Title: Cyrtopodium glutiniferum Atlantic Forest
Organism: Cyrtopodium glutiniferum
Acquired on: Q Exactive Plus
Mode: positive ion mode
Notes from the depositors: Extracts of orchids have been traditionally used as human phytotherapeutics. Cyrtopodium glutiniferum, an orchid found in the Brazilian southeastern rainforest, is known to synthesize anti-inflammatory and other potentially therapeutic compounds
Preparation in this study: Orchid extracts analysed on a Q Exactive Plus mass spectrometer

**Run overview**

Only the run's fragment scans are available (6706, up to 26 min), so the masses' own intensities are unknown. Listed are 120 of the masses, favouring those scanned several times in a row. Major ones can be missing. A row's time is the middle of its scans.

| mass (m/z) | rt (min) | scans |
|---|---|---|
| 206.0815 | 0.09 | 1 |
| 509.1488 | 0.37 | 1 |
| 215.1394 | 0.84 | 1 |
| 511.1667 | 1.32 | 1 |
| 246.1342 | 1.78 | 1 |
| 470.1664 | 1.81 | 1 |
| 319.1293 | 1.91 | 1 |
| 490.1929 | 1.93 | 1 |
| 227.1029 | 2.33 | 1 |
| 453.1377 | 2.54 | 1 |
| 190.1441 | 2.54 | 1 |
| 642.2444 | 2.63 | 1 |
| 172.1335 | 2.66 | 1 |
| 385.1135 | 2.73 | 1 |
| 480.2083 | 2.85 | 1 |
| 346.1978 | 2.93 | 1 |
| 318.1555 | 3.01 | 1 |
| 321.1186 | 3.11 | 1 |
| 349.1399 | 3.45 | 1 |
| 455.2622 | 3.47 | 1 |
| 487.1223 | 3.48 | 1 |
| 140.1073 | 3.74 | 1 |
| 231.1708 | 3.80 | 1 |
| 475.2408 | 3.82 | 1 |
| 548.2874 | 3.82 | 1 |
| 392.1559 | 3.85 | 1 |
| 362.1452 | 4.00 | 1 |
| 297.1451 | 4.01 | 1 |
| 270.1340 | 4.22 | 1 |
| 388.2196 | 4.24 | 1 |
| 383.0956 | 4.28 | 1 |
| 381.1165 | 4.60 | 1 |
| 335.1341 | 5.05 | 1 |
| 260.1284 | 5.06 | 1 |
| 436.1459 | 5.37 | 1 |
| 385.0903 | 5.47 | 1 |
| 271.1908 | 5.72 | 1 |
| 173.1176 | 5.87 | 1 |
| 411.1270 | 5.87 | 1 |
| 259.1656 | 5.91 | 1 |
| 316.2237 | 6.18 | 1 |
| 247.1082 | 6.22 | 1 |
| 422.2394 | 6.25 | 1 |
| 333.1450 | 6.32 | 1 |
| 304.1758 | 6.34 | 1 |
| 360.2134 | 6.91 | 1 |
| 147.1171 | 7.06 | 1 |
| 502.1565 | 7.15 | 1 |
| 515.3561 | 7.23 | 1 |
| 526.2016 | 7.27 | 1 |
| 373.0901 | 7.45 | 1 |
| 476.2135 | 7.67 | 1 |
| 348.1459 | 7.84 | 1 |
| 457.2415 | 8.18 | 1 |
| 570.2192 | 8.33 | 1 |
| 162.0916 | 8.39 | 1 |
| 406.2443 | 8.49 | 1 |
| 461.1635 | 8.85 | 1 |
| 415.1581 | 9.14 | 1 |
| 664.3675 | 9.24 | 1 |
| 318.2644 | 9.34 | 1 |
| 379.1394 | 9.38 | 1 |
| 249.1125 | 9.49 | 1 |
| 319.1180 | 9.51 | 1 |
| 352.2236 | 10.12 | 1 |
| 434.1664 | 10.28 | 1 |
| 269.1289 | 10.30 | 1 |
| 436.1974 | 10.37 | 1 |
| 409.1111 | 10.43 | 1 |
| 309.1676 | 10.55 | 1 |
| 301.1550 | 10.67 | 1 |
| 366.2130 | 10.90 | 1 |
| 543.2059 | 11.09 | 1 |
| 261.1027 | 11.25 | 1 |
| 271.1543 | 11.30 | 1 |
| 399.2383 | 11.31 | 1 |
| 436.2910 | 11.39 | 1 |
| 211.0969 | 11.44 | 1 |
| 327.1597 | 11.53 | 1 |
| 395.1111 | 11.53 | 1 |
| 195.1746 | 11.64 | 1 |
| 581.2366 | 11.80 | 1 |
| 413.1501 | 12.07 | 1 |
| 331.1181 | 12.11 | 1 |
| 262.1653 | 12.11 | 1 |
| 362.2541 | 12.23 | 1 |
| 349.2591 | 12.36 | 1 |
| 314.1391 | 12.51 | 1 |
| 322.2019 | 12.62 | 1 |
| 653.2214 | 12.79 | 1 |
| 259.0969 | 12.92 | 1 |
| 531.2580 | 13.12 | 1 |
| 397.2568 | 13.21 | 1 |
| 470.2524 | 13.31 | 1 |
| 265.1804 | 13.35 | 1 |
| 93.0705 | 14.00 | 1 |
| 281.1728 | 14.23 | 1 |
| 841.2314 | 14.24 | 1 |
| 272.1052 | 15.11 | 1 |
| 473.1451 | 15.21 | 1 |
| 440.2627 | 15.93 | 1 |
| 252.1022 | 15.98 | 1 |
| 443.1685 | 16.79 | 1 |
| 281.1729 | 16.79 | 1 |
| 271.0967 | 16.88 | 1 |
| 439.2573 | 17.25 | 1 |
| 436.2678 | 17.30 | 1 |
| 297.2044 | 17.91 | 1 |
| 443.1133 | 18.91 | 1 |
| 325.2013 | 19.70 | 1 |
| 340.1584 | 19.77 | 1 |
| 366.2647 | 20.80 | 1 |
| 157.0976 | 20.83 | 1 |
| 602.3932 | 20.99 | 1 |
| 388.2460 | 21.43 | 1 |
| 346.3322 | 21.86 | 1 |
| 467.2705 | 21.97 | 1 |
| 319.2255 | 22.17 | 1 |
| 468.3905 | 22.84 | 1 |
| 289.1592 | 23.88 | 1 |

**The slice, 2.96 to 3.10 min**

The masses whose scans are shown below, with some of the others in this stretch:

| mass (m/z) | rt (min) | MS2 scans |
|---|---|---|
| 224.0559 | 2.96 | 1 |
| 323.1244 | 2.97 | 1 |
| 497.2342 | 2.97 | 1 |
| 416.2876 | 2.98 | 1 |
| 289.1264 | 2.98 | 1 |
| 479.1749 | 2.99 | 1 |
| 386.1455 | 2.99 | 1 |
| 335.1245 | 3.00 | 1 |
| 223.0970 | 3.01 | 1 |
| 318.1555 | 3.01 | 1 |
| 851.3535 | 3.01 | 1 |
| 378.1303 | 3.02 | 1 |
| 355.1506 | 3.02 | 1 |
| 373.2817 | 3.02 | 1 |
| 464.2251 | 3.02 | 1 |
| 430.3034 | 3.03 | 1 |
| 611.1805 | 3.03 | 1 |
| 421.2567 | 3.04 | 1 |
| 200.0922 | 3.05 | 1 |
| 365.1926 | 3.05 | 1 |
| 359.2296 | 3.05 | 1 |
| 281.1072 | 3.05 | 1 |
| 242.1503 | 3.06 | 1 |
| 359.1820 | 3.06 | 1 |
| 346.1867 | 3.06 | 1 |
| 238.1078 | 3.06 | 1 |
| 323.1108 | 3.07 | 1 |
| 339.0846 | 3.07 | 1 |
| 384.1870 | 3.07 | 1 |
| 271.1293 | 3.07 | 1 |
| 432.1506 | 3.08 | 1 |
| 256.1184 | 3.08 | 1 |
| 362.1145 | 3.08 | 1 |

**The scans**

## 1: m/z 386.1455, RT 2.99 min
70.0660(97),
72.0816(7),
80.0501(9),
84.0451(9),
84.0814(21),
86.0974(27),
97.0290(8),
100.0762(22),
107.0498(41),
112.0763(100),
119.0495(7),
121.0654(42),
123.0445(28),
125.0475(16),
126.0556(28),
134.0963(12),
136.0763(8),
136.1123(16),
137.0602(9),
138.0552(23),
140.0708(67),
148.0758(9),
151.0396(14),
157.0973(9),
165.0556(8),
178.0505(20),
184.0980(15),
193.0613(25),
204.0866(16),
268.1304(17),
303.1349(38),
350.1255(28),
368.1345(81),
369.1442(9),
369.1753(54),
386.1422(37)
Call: Losses from the precursor: 2 H2O to 350.1255. By mass alone: 136.1123 C9H14N+, 136.0763 C8H10NO+, 126.0556 C6H8NO2+, 123.0445 C7H7O2+, 121.0654 C8H9O+, 119.0495 C8H7O+, 112.0763 C6H10NO+, 107.0498 C7H7O+, 100.0762 C5H10NO+, 97.0290 C5H5O2+, 84.0814 C5H10N+, 84.0451 C4H6NO+, 80.0501 C5H6N+, 72.0816 C4H10N+, 70.0660 C4H8N+. No formula scored well. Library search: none.

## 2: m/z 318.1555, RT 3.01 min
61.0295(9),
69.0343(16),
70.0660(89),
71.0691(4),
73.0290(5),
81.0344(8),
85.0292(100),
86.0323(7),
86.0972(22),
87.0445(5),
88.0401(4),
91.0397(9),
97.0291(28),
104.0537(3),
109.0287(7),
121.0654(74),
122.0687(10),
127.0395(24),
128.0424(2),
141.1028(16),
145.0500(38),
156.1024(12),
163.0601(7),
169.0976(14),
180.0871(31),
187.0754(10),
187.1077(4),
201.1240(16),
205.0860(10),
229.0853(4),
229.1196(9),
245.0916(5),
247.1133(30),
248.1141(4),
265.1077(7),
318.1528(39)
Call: The ion is C14H24NO7+.
Fragment ions:
- 61.0295 C2H5O2+
- 69.0343 C4H5O+
- 73.0290 C3H5O2+
- 81.0344 C5H5O+
- 85.0292 C4H5O2+
- 87.0445 C4H7O2+
- 91.0397 C3H7O3+
- 97.0291 C5H5O2+
- 109.0287 C6H5O2+
- 121.0654 C8H9O+ loss of C6H15NO6
- 127.0395 C6H7O3+ loss of C8H17NO4
- 145.0500 C6H9O4+ loss of C8H15NO3
- 156.1024 C8H14NO2+ loss of C6H10O5
- 163.0601 C6H11O5+ loss of C8H13NO2
- 180.0871 C6H14NO5+ loss of C8H10O2
- 187.0754 C12H11O2+
- 265.1077 C14H17O5+ loss of 2 H2O + NH3
- 318.1528 precursor

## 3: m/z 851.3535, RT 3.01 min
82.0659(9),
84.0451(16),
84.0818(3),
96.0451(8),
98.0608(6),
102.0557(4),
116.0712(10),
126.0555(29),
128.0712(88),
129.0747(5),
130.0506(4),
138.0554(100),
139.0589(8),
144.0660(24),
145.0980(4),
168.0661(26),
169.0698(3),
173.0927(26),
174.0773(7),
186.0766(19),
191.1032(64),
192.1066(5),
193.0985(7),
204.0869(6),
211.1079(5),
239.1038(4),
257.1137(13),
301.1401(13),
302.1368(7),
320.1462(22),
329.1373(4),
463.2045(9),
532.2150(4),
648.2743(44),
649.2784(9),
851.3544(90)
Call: C34H55N6O19+; most likely C34H54N6O19 as [M+H]+. No structure assigned. Likely class: Carboxylic acids and derivatives.
Ranked candidates for C34H54N6O19 [M+H]+:
- (NAG)(anNAM)-Aem, CC(=O)NC1C(OC2C3COC(O3)C(NC(C)=O)C2OC(C)C(=O)NC(C)C(=O)NC(CCC(=O)NC(CCCC(N)C(=O)O)C(=O)O)C(=O)O)OC(CO)C(O)C1O, p=0.06
- CC(=O)NC1C(OC2C3COC(O3)C(NC(C)=O)C2OC(C)C(=O)NC(C)C(=O)NC(CCC(=O)O)C(=O)NC(CCCC(N)C(=O)O)C(=O)O)OC(CO)C(O)C1O, p=0.05
- other, p=0.89
Fragment ions:
- 82.0659 C5H8N+
- 84.0451 C4H6NO+
- 96.0451 C5H6NO+
- 98.0608 C5H8NO+
- 116.0712 C5H10NO2+
- 126.0555 C6H8NO2+
- 128.0712 C6H10NO2+
- 138.0554 C7H8NO2+
- 144.0660 C6H10NO3+
- 145.0980 C6H13N2O2+
- 168.0661 C8H10NO3+
- 173.0927 C7H13N2O3+
- 186.0766 C8H12NO4+
- 191.1032 C7H15N2O4+
- 193.0985 C10H13N2O2+
- 204.0869 C8H14NO5+
- 257.1137 C11H17N2O5+
- 302.1368 C12H20N3O6+
- 320.1462 C12H22N3O7+
- 851.3544 precursor

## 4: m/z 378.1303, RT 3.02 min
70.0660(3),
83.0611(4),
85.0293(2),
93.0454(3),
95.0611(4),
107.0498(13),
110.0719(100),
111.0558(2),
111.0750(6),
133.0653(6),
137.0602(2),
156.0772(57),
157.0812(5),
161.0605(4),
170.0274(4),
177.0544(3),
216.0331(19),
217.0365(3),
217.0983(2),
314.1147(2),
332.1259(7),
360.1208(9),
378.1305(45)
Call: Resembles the [M+H]+ spectrum of C4:0 N-Acyl Histidine (CCCC(=O)NC(Cc1c[nH]cn1)C(=O)O, m/z 226.1186); the precursor differs by +C7H4O4. Formula C17H19N3O7, [M+H]+. The link is tentative.
Fragment ions:
- 83.0611 C4H7N2+
- 93.0454 C5H5N2+
- 95.0611 C5H7N2+
- 110.0719 C5H8N3+
- 156.0772 C6H10N3O2+
- 332.1259 C16H18N3O5+ loss of CH2O2
- 360.1208 C17H18N3O6+ loss of H2O
- 378.1305 precursor

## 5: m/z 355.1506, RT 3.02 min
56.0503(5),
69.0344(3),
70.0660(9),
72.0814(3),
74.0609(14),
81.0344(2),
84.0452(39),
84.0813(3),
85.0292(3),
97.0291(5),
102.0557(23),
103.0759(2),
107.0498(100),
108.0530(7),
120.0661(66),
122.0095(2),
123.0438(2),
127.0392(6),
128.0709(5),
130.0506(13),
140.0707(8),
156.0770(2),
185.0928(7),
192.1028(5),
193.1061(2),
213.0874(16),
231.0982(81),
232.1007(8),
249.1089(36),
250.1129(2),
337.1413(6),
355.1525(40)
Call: C16H23N2O7+; most likely C16H22N2O7 as [M+H]+. No structure assigned.
Fragment ions:
- 56.0503 C3H6N+
- 70.0660 C4H8N+
- 74.0609 C3H8NO+
- 84.0452 C4H6NO+
- 97.0291 C5H5O2+
- 102.0557 C4H8NO2+
- 107.0498 C7H7O+
- 120.0661 C4H10NO3+
- 127.0392 C6H7O3+
- 128.0709 C6H10NO2+
- 130.0506 C5H8NO3+
- 140.0707 C7H10NO2+
- 185.0928 C8H13N2O3+ loss of C8H10O4
- 192.1028 C11H14NO2+ loss of C5H9NO5
- 213.0874 C9H13N2O4+ loss of C7H10O3
- 231.0982 C9H15N2O5+ loss of C7H8O2
- 249.1089 C9H17N2O6+ loss of C7H6O
- 337.1413 C16H21N2O6+ loss of H2O
- 355.1525 precursor

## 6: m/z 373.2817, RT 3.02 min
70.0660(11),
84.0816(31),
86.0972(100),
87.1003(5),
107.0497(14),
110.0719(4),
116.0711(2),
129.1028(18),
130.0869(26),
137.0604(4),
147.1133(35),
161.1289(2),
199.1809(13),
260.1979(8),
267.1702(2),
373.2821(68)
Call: isoleucylisoleucyllysine, C18H36N4O4, [M+H]+, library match (level 2). SMILES CCC(C)C(N)C(=O)NC(C(=O)NC(CCCCN)C(=O)O)C(C)CC A positional isomer or stereoisomer could give the same spectrum. Belongs to Organic Polymers > Polypeptides.
Fragment ions:
- 70.0660 C4H8N+
- 84.0816 C5H10N+
- 86.0972 C5H12N+
- 110.0719 C5H8N3+
- 116.0711 C5H10NO2+
- 129.1028 C6H13N2O+
- 130.0869 C6H12NO2+
- 147.1133 C6H15N2O2+
- 199.1809 C11H23N2O+ loss of C7H14N2O3
- 260.1979 C12H26N3O3+ loss of C6H11NO
- 373.2821 precursor

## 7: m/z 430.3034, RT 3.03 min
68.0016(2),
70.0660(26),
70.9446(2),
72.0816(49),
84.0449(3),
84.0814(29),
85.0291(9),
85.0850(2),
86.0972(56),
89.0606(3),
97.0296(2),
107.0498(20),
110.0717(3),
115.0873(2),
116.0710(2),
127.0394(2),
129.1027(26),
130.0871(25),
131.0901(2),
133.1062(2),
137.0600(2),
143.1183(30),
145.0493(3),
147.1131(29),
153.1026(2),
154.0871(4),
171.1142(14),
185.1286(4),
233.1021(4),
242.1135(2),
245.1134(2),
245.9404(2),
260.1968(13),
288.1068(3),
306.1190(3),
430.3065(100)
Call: C20H40N5O5+; most likely C20H39N5O5 as [M+H]+. No structure assigned. Likely class: Polypeptides.
Fragment ions:
- 70.0660 C4H8N+
- 72.0816 C4H10N+
- 84.0449 C4H6NO+
- 84.0814 C5H10N+
- 85.0291 C4H5O2+
- 86.0972 C5H12N+
- 107.0498 C7H7O+
- 110.0717 C5H8N3+
- 115.0873 C5H11N2O+
- 129.1027 C6H13N2O+
- 130.0871 C6H12NO2+
- 137.0600 C8H9O2+
- 143.1183 C7H15N2O+
- 147.1131 C6H15N2O2+
- 154.0871 C8H12NO2+
- 171.1142 C8H15N2O2+
- 185.1286 C9H17N2O2+
- 430.3065 precursor

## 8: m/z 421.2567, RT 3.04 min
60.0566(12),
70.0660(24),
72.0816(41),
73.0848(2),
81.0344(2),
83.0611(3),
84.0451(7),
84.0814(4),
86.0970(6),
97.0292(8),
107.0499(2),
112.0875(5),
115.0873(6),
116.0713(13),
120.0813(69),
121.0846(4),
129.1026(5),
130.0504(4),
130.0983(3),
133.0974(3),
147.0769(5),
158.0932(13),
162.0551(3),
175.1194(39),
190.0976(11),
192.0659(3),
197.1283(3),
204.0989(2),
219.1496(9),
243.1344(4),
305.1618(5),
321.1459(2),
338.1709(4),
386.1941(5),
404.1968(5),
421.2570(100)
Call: C20H33N6O4+; most likely C20H32N6O4 as [M+H]+. No structure assigned. Likely class: Polypeptides.
Ranked candidates for C20H32N6O4 [M+H]+:
- Val-Phe-Arg, CC(C)C(N)C(=O)NC(Cc1ccccc1)C(=O)NC(CCCN=C(N)N)C(=O)O, p=0.43
- phenylalanylvalylarginine, CC(C)C(NC(=O)C(N)Cc1ccccc1)C(=O)NC(CCCN=C(N)N)C(=O)O, p=0.03
- other, p=0.54
Fragment ions:
- 70.0660 C4H8N+
- 72.0816 C4H10N+
- 83.0611 C4H7N2+
- 84.0451 C4H6NO+
- 84.0814 C5H10N+
- 86.0970 C5H12N+
- 97.0292 C5H5O2+
- 112.0875 C5H10N3+
- 115.0873 C5H11N2O+
- 116.0713 C5H10NO2+
- 120.0813 C8H10N+
- 129.1026 C6H13N2O+
- 130.0504 C5H8NO3+
- 130.0983 C5H12N3O+
- 133.0974 C5H13N2O2+
- 147.0769 C5H11N2O3+
- 158.0932 C6H12N3O2+
- 162.0551 C9H8NO2+
- 175.1194 C6H15N4O2+
- 190.0976 C10H12N3O+
- 219.1496 C13H19N2O+
- 243.1344 C11H19N2O4+ loss of C9H14N4
- 305.1618 C15H21N4O3+ loss of C5H12N2O
- 421.2570 precursor

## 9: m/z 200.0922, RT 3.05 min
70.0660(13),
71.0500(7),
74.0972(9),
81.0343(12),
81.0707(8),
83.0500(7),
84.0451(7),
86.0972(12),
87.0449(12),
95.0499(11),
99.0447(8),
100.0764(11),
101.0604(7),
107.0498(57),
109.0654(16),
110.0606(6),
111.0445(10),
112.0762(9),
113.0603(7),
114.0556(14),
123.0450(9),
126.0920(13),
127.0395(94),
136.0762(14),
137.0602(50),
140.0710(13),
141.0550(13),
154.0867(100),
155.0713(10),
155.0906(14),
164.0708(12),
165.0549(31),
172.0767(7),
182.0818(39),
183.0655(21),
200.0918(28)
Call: C9H14NO4+; most likely C9H13NO4 as [M+H]+. No structure assigned.
Fragment ions:
- 70.0660 C4H8N+ loss of C5H6O4
- 71.0500 C4H7O+ loss of C5H7NO3
- 81.0343 C5H5O+ loss of C4H9NO3
- 81.0707 C6H9+ loss of C3H5NO4
- 83.0500 C5H7O+ loss of C4H7NO3
- 84.0451 C4H6NO+ loss of C5H8O3
- 86.0972 C5H12N+ loss of C4H2O4
- 87.0449 C4H7O2+ loss of C5H7NO2
- 95.0499 C6H7O+ loss of C3H7NO3
- 99.0447 C5H7O2+ loss of C4H7NO2
- 100.0764 C5H10NO+ loss of C4H4O3
- 101.0604 C5H9O2+ loss of C4H5NO2
- 107.0498 C7H7O+ loss of C2H7NO3
- 109.0654 C7H9O+ loss of C2H5NO3
- 110.0606 C6H8NO+ loss of C3H6O3
- 111.0445 C6H7O2+ loss of C3H7NO2
- 112.0762 C6H10NO+ loss of C3H4O3
- 113.0603 C6H9O2+ loss of C3H5NO2
- 114.0556 C5H8NO2+ loss of C4H6O2
- 123.0450 C7H7O2+ loss of C2H7NO2
- 126.0920 C7H12NO+ loss of C2H2O3
- 127.0395 C6H7O3+ loss of C3H7NO
- 136.0762 C8H10NO+ loss of CH2O2 + H2O
- 137.0602 C8H9O2+ loss of CH5NO2
- 140.0710 C7H10NO2+ loss of C2H4O2
- 141.0550 C7H9O3+ loss of C2H5NO
- 154.0867 C8H12NO2+ loss of CH2O2
- 155.0713 C8H11O3+ loss of CH3NO
- 164.0708 C9H10NO2+ loss of 2 H2O
- 165.0549 C9H9O3+ loss of H2O + NH3
- 182.0818 C9H12NO3+ loss of H2O
- 183.0655 C9H11O4+ loss of NH3
- 200.0918 precursor

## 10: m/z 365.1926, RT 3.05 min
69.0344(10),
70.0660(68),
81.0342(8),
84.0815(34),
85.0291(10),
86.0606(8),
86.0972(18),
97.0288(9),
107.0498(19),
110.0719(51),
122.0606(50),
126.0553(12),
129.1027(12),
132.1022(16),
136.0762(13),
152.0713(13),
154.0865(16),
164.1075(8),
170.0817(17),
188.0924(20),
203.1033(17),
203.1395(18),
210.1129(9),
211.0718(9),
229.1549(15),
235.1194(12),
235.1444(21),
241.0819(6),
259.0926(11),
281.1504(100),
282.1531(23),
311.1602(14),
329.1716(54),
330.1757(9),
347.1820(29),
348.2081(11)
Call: Best ion formula, uncertain: C15H29N2O8+.
Fragment ions:
- 69.0344 C4H5O+
- 70.0660 C4H8N+
- 81.0342 C5H5O+
- 84.0815 C5H10N+
- 85.0291 C4H5O2+
- 86.0606 C4H8NO+
- 86.0972 C5H12N+
- 97.0288 C5H5O2+
- 107.0498 C7H7O+
- 122.0606 C7H8NO+
- 126.0553 C6H8NO2+
- 129.1027 C6H13N2O+
- 132.1022 C6H14NO2+
- 136.0762 C8H10NO+
- 152.0713 C8H10NO2+
- 154.0865 C8H12NO2+
- 164.1075 C10H14NO+
- 170.0817 C8H12NO3+ loss of C7H17NO5
- 188.0924 C8H14NO4+ loss of C7H15NO4
- 203.1033 C8H15N2O4+ loss of C7H14O4
- 203.1395 C9H19N2O3+ loss of C6H10O5
- 229.1549 C11H21N2O3+ loss of C4H8O5
- 235.1194 C10H19O6+ loss of C5H10N2O2
- 235.1444 C13H19N2O2+
- 281.1504 C14H21N2O4+
- 329.1716 C15H25N2O6+ loss of 2 H2O
- 347.1820 C15H27N2O7+ loss of H2O

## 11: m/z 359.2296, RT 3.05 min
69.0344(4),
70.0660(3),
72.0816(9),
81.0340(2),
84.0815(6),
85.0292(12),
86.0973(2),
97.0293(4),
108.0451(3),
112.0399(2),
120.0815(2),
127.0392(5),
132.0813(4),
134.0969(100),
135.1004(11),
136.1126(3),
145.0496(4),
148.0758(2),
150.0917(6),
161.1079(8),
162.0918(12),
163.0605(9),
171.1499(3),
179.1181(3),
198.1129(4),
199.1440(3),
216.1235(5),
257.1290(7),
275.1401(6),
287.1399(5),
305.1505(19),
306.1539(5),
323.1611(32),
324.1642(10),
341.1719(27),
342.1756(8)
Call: Tentatively CC(NC(=O)C(C)NC(=O)C(NC(=O)C(N)C(C)C)C(C)C)C(=O)O or a related isomer (C16H30N4O5, [M+H]+). Likely class: Polypeptides. A better scan would help confirm this.
Fragment ions:
- 72.0816 C4H10N+
- 84.0815 C5H10N+
- 85.0292 C4H5O2+
- 127.0392 C6H7O3+
- 132.0813 C9H10N+
- 134.0969 C9H12N+
- 150.0917 C9H12NO+
- 161.1079 C10H13N2+
- 162.0918 C10H12NO+
- 163.0605 C6H11O5+ loss of C10H20N4
- 216.1235 C10H18NO4+ loss of C6H13N3O

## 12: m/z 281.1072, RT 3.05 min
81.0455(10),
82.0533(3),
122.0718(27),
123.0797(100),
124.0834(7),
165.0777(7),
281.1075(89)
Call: C12H17N4O2S+; most likely C12H16N4O2S as [M+H]+. No structure assigned.
Ranked candidates for C12H16N4O2S [M+H]+:
- Cc1ncc(Cn2c(C)c(CCO)sc2=O)c(N)n1, p=0.62
- other, p=0.38
Fragment ions:
- 81.0455 C4H5N2+
- 122.0718 C6H8N3+ loss of C6H9NO2S
- 123.0797 C6H9N3+•
- 165.0777 C7H9N4O+ loss of C5H8OS
- 281.1075 precursor

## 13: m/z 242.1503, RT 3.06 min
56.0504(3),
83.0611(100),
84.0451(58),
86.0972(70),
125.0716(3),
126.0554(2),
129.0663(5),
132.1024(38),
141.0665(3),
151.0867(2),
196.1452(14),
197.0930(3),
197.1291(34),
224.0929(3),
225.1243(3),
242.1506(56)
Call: The ion is C11H20N3O3+. Likely class: Carboxylic acids and derivatives.
Ranked candidates:
- Gln-Leu, CC(C)CC(NC(=O)C(N)CCC(N)=O)C(=O)O as [M+H-H2O]+, p=0.08
- CC(C)CC1NC(=O)C(CCC(N)=O)NC1=O as [M+H]+, p=0.06
- Gln-Ile, CCC(C)C(NC(=O)C(N)CCC(N)=O)C(=O)O as [M+H-H2O]+, p=0.03
- other, p=0.83
Fragment ions:
- 83.0611 C4H7N2+ loss of C7H13NO3
- 84.0451 C4H6NO+ loss of C7H14N2O2
- 86.0972 C5H12N+ loss of C6H8N2O3
- 129.0663 C5H9N2O2+ loss of C6H11NO
- 132.1024 C6H14NO2+ loss of C5H6N2O
- 196.1452 C10H18N3O+ loss of CH2O2
- 197.1291 C10H17N2O2+ loss of CH3NO
- 242.1506 precursor

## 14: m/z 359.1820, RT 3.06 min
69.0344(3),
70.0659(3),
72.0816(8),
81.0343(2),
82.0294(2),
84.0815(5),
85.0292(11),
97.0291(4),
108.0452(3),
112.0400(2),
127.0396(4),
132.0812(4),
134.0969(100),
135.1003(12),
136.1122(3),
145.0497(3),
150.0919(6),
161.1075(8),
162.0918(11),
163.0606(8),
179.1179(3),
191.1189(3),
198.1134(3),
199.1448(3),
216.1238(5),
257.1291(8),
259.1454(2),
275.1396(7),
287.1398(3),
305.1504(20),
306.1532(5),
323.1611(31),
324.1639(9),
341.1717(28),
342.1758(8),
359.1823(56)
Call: C16H27N2O7+; most likely C16H26N2O7 as [M+H]+. No structure assigned.
Ranked candidates for C16H26N2O7 [M+H]+:
- O=Cc1ccc(CO)n1CCCCNCC(=O)C(O)C(O)C(O)CO (in silico), p=0.15
- other, p=0.85
Fragment ions:
- 72.0816 C4H10N+
- 84.0815 C5H10N+
- 85.0292 C4H5O2+
- 97.0291 C5H5O2+
- 132.0812 C9H10N+
- 134.0969 C9H12N+
- 150.0919 C9H12NO+
- 161.1075 C10H13N2+ loss of C6H14O7
- 162.0918 C10H12NO+ loss of C6H15NO6
- 163.0606 C6H11O5+ loss of C10H16N2O2
- 216.1238 C10H18NO4+ loss of C6H9NO3
- 257.1291 C15H17N2O2+
- 275.1396 C15H19N2O3+
- 305.1504 C16H21N2O4+ loss of 3 H2O
- 323.1611 C16H23N2O5+ loss of 2 H2O
- 341.1717 C16H25N2O6+ loss of H2O
- 359.1823 precursor

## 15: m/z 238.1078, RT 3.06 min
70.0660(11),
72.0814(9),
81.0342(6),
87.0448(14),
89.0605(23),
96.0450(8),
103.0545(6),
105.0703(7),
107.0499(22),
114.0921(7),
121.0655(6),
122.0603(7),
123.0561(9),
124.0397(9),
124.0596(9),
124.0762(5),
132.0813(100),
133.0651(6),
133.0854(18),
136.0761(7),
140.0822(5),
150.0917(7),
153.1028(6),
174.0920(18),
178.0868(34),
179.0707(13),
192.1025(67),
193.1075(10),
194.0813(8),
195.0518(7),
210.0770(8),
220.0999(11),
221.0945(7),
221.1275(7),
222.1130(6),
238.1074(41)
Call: The ion is C12H16NO4+.
Fragment ions:
- 70.0660 C4H8N+ loss of C8H8O4
- 72.0814 C4H10N+ loss of C8H6O4
- 81.0342 C5H5O+ loss of C7H11NO3
- 87.0448 C4H7O2+ loss of C8H9NO2
- 89.0605 C4H9O2+ loss of C8H7NO2
- 96.0450 C5H6NO+ loss of C7H10O3
- 103.0545 C8H7+ loss of C4H9NO4
- 105.0703 C8H9+ loss of C4H7NO4
- 107.0499 C7H7O+ loss of C5H9NO3
- 114.0921 C6H12NO+ loss of C6H4O3
- 121.0655 C8H9O+ loss of C4H7NO3
- 122.0603 C7H8NO+ loss of C5H8O3
- 124.0397 C6H6NO2+ loss of C6H10O2
- 124.0762 C7H10NO+ loss of C5H6O3
- 132.0813 C9H10N+ loss of C3H6O4
- 133.0651 C9H9O+ loss of C3H7NO3
- 136.0761 C8H10NO+ loss of C4H6O3
- 150.0917 C9H12NO+ loss of C3H4O3
- 174.0920 C11H12NO+ loss of CH2O2 + H2O
- 178.0868 C10H12NO2+ loss of C2H4O2
- 179.0707 C10H11O3+ loss of C2H5NO
- 192.1025 C11H14NO2+ loss of CH2O2
- 194.0813 C10H12NO3+ loss of C2H4O
- 210.0770 C10H12NO4+ loss of C2H4
- 238.1074 precursor

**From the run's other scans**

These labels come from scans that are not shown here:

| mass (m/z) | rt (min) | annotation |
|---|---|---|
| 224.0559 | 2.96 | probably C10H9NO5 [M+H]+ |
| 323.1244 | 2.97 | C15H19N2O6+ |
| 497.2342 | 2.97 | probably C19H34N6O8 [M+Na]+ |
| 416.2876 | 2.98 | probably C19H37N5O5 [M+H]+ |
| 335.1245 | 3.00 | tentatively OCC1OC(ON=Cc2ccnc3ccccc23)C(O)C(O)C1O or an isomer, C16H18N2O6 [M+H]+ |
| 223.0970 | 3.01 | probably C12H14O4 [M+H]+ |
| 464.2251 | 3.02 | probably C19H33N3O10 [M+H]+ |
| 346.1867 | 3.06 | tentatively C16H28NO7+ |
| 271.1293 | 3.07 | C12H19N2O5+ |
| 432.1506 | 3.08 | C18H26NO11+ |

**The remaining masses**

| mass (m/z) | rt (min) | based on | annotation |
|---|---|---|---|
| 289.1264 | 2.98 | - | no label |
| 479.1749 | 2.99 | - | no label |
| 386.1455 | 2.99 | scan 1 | no label |
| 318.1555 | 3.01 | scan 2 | C14H24NO7+ |
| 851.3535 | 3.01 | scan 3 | probably C34H54N6O19 [M+H]+ |
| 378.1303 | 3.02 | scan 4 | probably C17H19N3O7 [M+H]+ |
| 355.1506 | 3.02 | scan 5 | probably C16H22N2O7 [M+H]+ |
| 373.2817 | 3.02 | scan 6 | putatively isoleucylisoleucyllysine or an isomer, C18H36N4O4 [M+H]+ |
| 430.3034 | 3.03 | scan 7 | probably C20H39N5O5 [M+H]+ |
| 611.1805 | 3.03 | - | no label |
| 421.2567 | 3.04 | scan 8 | probably C20H32N6O4 [M+H]+ |
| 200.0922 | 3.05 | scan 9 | probably C9H13NO4 [M+H]+ |
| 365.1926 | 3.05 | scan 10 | tentatively C15H29N2O8+ |
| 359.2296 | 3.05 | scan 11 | tentatively CC(NC(=O)C(C)NC(=O)C(NC(=O)C(N)C(C)C)C(C)C)C(=O)O or an isomer, C16H30N4O5 [M+H]+ |
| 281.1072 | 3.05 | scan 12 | probably C12H16N4O2S [M+H]+ |
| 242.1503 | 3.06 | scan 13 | C11H20N3O3+ |
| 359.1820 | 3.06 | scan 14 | probably C16H26N2O7 [M+H]+ |
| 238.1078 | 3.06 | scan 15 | C12H16NO4+ |
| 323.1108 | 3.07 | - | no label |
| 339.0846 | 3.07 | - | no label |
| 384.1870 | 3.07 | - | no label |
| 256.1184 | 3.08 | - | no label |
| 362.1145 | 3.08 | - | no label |